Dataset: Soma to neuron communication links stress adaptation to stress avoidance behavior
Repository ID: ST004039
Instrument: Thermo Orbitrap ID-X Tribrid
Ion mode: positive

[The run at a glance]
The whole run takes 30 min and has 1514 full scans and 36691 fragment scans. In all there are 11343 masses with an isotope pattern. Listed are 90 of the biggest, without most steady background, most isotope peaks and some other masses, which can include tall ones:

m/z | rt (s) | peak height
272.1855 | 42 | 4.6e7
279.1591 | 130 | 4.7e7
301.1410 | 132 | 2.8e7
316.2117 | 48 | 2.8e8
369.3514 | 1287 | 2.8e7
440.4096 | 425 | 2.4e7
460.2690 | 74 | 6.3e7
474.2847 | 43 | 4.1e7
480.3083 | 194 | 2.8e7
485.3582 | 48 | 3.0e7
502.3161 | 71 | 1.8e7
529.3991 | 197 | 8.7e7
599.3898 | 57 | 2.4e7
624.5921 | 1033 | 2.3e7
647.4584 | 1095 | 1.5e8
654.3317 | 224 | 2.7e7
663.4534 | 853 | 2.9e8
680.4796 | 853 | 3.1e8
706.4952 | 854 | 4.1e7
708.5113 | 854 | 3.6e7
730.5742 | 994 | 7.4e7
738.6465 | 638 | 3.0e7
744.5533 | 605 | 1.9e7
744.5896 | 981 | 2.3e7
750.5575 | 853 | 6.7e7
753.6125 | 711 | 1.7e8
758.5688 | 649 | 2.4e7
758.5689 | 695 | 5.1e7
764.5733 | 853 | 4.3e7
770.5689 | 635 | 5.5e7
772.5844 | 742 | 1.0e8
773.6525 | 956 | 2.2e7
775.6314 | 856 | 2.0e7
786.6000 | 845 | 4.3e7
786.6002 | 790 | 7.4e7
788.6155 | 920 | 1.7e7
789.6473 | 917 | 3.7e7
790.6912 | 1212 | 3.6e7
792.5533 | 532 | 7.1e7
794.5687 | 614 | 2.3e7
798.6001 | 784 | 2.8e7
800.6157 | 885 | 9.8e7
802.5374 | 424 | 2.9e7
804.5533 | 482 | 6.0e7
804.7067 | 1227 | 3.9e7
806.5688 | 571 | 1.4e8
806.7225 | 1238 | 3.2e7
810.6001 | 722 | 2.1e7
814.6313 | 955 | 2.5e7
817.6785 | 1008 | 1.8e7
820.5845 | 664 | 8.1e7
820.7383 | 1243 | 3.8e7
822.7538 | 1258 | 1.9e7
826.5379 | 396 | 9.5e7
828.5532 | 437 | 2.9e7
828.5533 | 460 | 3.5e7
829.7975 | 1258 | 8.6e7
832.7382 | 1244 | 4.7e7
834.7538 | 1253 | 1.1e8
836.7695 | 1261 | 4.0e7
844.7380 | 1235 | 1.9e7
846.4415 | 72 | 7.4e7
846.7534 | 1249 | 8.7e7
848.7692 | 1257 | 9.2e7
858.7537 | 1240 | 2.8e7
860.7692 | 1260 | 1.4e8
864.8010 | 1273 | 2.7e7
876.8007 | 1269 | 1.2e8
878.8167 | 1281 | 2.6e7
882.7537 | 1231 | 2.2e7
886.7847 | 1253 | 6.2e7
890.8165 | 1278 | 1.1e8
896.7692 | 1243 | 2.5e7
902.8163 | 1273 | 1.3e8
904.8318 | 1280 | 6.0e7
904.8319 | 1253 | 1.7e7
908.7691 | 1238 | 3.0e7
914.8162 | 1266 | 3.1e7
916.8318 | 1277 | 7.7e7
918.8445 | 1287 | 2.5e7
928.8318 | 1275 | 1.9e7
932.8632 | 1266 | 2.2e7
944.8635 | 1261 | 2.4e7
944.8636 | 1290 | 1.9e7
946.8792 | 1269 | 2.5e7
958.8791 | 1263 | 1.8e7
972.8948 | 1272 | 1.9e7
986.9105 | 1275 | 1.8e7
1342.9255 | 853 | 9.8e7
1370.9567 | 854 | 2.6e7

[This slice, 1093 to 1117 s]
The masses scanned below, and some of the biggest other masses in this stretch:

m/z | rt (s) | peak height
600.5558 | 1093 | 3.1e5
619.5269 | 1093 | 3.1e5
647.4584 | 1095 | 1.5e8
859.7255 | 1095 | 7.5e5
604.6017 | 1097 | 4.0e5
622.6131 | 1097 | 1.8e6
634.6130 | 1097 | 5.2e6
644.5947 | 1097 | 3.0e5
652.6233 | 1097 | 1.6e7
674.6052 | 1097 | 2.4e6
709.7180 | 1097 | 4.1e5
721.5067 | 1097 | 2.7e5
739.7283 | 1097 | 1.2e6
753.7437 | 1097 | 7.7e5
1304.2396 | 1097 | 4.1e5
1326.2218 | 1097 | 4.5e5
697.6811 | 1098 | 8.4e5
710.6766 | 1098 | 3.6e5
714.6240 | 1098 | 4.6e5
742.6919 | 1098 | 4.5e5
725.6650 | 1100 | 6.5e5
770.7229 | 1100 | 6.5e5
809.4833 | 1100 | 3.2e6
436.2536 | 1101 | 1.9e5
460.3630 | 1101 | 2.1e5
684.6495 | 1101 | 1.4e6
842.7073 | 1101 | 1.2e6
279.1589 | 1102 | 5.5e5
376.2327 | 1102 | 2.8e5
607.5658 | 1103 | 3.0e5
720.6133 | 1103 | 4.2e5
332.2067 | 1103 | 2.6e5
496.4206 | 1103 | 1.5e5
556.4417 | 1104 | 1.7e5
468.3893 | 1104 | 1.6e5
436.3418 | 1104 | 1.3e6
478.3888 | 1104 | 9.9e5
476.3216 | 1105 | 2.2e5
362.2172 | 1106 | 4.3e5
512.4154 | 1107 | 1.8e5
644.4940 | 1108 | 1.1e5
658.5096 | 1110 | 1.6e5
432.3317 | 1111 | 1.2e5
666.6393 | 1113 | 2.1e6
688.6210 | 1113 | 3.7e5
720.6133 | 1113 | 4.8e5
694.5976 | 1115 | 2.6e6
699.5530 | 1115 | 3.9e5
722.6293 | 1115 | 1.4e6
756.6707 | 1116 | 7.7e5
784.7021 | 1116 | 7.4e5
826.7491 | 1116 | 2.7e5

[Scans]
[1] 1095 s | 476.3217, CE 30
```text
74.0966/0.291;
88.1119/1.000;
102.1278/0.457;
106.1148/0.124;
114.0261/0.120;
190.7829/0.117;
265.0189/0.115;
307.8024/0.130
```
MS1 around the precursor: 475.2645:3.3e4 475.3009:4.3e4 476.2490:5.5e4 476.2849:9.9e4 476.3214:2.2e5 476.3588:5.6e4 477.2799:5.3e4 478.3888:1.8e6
Low-mass fragments fit 102.1278 C6H16N+, 88.1119 C5H14N+, 74.0966 C4H12N+. Ranked ion formulas (unconfirmed): C24H46NO8+, score 0.75. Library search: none.

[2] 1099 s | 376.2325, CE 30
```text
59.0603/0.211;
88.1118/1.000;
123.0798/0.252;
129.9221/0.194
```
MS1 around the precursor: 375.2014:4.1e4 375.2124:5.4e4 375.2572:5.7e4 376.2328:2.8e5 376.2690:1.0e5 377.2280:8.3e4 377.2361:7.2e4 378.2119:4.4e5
Ion formula probably C18H34NO7+. Another ion of the same compound would help confirm this.
Peaks: 88.1118 C5H14N+; 123.0798 C8H11O+

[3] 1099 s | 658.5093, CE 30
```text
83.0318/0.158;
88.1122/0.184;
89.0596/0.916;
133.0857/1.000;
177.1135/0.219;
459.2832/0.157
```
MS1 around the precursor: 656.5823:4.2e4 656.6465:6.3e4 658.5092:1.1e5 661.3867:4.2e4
C33H72NO11+; most likely C33H68O11 as [M+NH4]+. No structure assigned. Likely class: Organooxygen compounds.
Peaks: 89.0596 C4H9O2+; 133.0857 C6H13O3+
Candidates for C33H68O11 [M+NH4]+, with the chance of each: C13-Alcohol-10-ethoxylate, CCCCCCCCCCCCCOCCOCCOCCOCCOCCOCCOCCOCCOCCOCCO, p=0.23; CCCCCCCCCCCC(C)OCCOCCOCCOCCOCCOCCOCCOCCOCCOCCO, p=0.20; CC(C)CCCCCCCCCCOCCOCCOCCOCCOCCOCCOCCOCCOCCOCCO, p=0.05; other, p=0.52

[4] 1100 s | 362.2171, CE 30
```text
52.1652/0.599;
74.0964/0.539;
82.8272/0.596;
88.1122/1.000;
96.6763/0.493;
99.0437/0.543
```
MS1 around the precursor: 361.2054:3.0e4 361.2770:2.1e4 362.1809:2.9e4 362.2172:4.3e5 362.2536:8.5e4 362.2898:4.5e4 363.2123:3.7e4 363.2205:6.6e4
Ion formula probably C17H32NO7+.
Peaks: 74.0964 C4H12N+; 88.1122 C5H14N+; 99.0437 C5H7O2+
Candidates for C17H28O7 [M+NH4]+, with the chance of each: [6-oxo-6-(2-prop-2-enoyloxyethoxy)hexyl] 6-hydroxyhexanoate, C=CC(=O)OCCOC(=O)CCCCCOC(=O)CCCCCO, p=0.19; other, p=0.81

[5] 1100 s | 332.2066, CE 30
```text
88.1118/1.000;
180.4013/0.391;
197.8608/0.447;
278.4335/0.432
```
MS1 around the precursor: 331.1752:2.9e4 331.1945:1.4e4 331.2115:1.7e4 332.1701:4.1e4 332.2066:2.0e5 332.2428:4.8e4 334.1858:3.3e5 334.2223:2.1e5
Ion formula probably C16H30NO6+. Another ion of the same compound would help confirm this. Much of the strong signal is not assigned to this ion.

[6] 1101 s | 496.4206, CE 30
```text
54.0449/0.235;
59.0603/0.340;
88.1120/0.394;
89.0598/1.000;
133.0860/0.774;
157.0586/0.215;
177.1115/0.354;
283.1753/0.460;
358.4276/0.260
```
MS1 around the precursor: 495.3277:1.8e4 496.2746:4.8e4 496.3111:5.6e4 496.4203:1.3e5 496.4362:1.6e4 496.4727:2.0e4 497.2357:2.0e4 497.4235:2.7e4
Ion formula probably C26H58NO7+. The spectrum may be mixed.
Peaks: 283.1753 C12H27O7+

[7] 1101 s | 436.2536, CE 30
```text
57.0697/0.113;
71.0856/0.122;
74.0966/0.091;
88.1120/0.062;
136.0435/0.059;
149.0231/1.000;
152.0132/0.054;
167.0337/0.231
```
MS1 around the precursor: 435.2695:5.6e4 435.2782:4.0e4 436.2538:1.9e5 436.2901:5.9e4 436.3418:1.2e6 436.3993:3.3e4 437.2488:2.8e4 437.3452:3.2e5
Low-mass fragments fit 88.1120 C5H14N+, 74.0966 C4H12N+, 71.0856 C5H11+, 57.0697 C4H9+. No formula scored well. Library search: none. The spectrum may be mixed.

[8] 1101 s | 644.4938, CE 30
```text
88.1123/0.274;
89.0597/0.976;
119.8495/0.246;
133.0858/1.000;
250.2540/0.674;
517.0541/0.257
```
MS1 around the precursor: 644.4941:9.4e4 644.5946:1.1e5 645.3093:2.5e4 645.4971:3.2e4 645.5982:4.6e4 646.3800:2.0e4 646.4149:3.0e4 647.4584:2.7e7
Ion formula probably C32H70NO11+. This scan alone may not settle the call. The spectrum may be mixed.
Peaks: 89.0597 C4H9O2+; 133.0858 C6H13O3+

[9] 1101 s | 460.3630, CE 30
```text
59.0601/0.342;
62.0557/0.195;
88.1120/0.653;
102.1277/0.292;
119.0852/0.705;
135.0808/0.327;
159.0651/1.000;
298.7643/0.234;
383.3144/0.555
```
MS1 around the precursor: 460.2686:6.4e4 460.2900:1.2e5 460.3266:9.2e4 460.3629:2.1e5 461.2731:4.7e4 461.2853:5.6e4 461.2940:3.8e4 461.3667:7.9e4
The ion is C25H50NO6+. Likely class: Glycerolipids.
Peaks: 119.0852 C9H11+; 135.0808 C9H11O+; 159.0651 C7H11O4+; 383.3144 C23H43O4+ (C2H7NO2 lost)

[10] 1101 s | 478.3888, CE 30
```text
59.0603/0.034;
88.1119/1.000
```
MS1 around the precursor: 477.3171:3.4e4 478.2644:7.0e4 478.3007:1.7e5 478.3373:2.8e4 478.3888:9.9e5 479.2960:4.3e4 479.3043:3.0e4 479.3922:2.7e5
The ion is C29H52NO4+.
Peaks: 88.1119 C5H14N+

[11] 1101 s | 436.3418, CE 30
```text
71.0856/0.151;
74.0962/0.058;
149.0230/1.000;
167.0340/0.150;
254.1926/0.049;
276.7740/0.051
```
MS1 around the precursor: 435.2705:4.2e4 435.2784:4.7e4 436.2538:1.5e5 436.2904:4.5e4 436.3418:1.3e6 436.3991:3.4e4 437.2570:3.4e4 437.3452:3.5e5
C26H46NO4+; most likely C26H42O4 as [M+NH4]+. No structure assigned. Likely class: Benzene and substituted derivatives.
Peaks: 71.0856 C5H11+; 149.0230 C8H5O3+; 167.0340 C8H7O4+
Candidates for C26H42O4 [M+NH4]+, with the chance of each: Dinonyl phthalate, CCCCCCCCCOC(=O)c1ccccc1C(=O)OCCCCCCCCC, p=0.11; Octyl decyl phthalate, CCCCCCCCCCOC(=O)c1ccccc1C(=O)OCCCCCCCC, p=0.05; 1-O-heptyl 2-O-undecyl benzene-1,2-dicarboxylate, CCCCCCCCCCCOC(=O)c1ccccc1C(=O)OCCCCCCC, p=0.04; bis(2-ethylheptyl) benzene-1,2-dicarboxylate, CCCCCC(CC)COC(=O)c1ccccc1C(=O)OCC(CC)CCCCC, p=0.03; other, p=0.77

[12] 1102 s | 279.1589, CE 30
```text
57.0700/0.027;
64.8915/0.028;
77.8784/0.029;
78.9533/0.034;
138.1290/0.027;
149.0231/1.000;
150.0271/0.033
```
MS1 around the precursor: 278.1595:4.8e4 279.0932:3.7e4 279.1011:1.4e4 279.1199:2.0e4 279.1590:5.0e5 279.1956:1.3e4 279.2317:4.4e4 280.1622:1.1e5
C16H23O4+; most likely C16H22O4 as [M+H]+. No structure assigned. Likely class: Benzene and substituted derivatives.
Peaks: 149.0231 C8H5O3+ (C8H18O lost)

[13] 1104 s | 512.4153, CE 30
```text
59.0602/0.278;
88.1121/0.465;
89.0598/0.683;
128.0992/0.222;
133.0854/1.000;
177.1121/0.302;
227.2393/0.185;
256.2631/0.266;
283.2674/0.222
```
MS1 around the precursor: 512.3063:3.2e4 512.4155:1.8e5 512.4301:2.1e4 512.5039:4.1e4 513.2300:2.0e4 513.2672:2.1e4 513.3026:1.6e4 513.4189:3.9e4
The ion is C26H58NO8+. Likely class: Organooxygen compounds.
Peaks: 89.0598 C4H9O2+; 133.0854 C6H13O3+; 177.1121 C8H17O4+; 256.2631 C16H34NO+

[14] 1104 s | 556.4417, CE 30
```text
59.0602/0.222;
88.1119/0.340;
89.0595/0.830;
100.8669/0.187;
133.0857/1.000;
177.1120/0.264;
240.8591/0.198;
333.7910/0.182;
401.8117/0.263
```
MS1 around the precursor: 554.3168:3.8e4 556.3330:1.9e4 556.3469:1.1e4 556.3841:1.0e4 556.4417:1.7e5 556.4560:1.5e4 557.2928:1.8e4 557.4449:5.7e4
The ion is C28H62NO9+.
Peaks: 89.0595 C4H9O2+; 133.0857 C6H13O3+; 177.1120 C8H17O4+

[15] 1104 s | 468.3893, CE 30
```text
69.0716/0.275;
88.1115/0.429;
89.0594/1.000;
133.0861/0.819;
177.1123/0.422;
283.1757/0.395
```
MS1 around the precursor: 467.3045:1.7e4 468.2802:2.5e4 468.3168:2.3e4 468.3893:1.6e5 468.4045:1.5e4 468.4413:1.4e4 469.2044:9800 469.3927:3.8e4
The ion is C24H54NO7+. Likely class: Organooxygen compounds.

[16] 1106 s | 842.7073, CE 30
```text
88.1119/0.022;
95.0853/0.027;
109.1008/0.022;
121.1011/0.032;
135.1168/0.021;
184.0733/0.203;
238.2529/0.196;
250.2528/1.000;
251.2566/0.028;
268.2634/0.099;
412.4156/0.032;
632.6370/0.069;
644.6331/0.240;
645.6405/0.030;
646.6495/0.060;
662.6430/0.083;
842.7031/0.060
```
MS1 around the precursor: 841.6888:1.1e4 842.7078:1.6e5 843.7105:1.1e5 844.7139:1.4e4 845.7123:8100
[M+H]+ of HexCer 43:1;O3, C49H95NO9.
Peaks: 238.2529 C16H32N+; 250.2528 C17H32N+; 268.2634 C17H34NO+; 644.6331 C43H82NO2+ (C6H14O7 lost); 646.6495 C43H84NO2+ (C6H12O7 lost); 662.6430 C43H84NO3+ (C6H12O6 lost); 842.7031 C49H96NO9+ precursor

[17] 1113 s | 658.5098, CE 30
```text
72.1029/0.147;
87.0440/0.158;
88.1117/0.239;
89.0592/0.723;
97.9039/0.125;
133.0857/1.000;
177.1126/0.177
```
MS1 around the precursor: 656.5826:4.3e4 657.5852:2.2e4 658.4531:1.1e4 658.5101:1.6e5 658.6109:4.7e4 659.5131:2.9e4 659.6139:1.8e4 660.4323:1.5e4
The ion is C33H72NO11+.
Peaks: 87.0440 C4H7O2+; 89.0592 C4H9O2+; 133.0857 C6H13O3+; 177.1126 C8H17O4+

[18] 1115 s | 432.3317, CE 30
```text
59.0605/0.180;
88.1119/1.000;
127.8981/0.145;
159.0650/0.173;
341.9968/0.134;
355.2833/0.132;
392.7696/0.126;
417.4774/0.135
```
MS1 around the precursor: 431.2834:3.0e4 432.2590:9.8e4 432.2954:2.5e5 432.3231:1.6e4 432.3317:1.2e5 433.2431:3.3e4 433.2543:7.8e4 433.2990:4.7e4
Ranked ion formulas (unconfirmed): C23H46NO6+, score 0.50. If right, neutral C23H45NO6, [M+H]+. Assuming C23H46NO6+: assigned product ions: 355.2833 C21H39O4+, 159.0650 C7H11O4+, 88.1119 C5H14N+. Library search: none. The spectrum may be mixed.

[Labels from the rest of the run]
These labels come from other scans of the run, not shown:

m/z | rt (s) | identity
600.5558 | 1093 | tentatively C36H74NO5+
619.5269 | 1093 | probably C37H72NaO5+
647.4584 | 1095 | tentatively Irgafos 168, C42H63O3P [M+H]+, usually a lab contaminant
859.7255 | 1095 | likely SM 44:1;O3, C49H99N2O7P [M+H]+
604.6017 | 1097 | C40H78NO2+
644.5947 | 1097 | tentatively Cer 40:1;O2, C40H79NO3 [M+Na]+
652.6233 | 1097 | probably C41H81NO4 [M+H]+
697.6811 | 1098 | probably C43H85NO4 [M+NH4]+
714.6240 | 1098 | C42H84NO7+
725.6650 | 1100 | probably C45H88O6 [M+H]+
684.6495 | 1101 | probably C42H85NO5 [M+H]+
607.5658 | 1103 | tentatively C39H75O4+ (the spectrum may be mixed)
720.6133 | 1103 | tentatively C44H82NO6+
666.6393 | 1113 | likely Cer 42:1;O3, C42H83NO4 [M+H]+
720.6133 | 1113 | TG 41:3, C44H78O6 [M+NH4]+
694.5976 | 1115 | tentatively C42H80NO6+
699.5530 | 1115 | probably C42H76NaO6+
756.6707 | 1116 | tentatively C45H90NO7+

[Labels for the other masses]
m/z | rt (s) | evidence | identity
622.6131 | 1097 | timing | probably [M+H]+ of the molecule that gives 644.5947 (tentatively Cer 40:1;O2)
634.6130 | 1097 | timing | probably [M+H-H2O]+ of the molecule that gives 652.6233 (C41H81NO4)
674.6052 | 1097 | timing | probably [M+Na]+ of the molecule that gives 652.6233 (C41H81NO4)
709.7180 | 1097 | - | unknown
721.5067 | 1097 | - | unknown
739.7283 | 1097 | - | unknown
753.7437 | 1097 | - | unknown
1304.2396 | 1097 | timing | probably [2M+H]+ of the molecule that gives 652.6233 (C41H81NO4)
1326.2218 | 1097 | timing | probably [2M+Na]+ of the molecule that gives 652.6233 (C41H81NO4)
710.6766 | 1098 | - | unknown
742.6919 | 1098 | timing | probably [M+NH4]+ of the molecule that gives 725.6650 (C45H88O6)
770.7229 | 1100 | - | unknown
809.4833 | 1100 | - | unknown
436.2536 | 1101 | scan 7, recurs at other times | unknown (perhaps background, or a peak's tail)
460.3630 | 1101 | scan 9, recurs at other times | C25H50NO6+ (perhaps background, or a peak's tail)
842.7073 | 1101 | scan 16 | HexCer 43:1;O3, C49H95NO9 [M+H]+
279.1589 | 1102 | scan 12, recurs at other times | probably C16H22O4 [M+H]+ (perhaps background, or a peak's tail)
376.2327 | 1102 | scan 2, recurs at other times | tentatively C18H34NO7+ (perhaps background, or a peak's tail)
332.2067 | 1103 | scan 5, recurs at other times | tentatively C16H30NO6+ (the spectrum may be mixed) (perhaps background, or a peak's tail)
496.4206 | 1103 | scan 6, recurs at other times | tentatively C26H58NO7+ (the spectrum may be mixed) (perhaps background, or a peak's tail)
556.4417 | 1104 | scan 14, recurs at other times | C28H62NO9+ (perhaps background, or a peak's tail)
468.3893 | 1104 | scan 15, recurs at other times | C24H54NO7+ (perhaps background, or a peak's tail)
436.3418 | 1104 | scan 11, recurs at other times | probably C26H42O4 [M+NH4]+ (perhaps background, or a peak's tail)
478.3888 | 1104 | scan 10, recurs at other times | C29H52NO4+ (perhaps background, or a peak's tail)
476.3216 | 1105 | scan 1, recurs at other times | unknown (perhaps background, or a peak's tail)
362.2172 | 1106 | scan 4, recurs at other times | tentatively C17H32NO7+ (perhaps background, or a peak's tail)
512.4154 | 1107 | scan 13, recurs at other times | C26H58NO8+ (perhaps background, or a peak's tail)
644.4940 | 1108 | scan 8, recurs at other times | tentatively C32H70NO11+ (the spectrum may be mixed) (perhaps background, or a peak's tail)
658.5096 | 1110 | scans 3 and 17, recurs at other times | probably C33H68O11 [M+NH4]+ (perhaps background, or a peak's tail)
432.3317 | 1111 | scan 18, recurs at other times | unknown (perhaps background, or a peak's tail)
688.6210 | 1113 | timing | probably [M+Na]+ of the molecule that gives 666.6393 (likely Cer 42:1;O3)
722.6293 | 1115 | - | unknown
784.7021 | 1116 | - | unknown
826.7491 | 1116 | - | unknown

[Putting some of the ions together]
- At 1097 s, 2 masses probably come from one molecule, tentatively Cer 40:1;O2 (C40H79NO3): 644.5947 [M+Na]+ and 622.6131 [M+H]+.
- At 1097 s, 5 masses probably come from one molecule, C41H81NO4: 652.6233 [M+H]+, 674.6052 [M+Na]+, 634.6130 [M+H-H2O]+, 1304.2396 [2M+H]+ and 1326.2218 [2M+Na]+.
- At 1100 s, 2 masses probably come from one molecule, C45H88O6: 725.6650 [M+H]+ and 742.6919 [M+NH4]+.
- At 1113 s, 2 masses probably come from one molecule, likely Cer 42:1;O3 (C42H83NO4): 666.6393 [M+H]+ and 688.6210 [M+Na]+.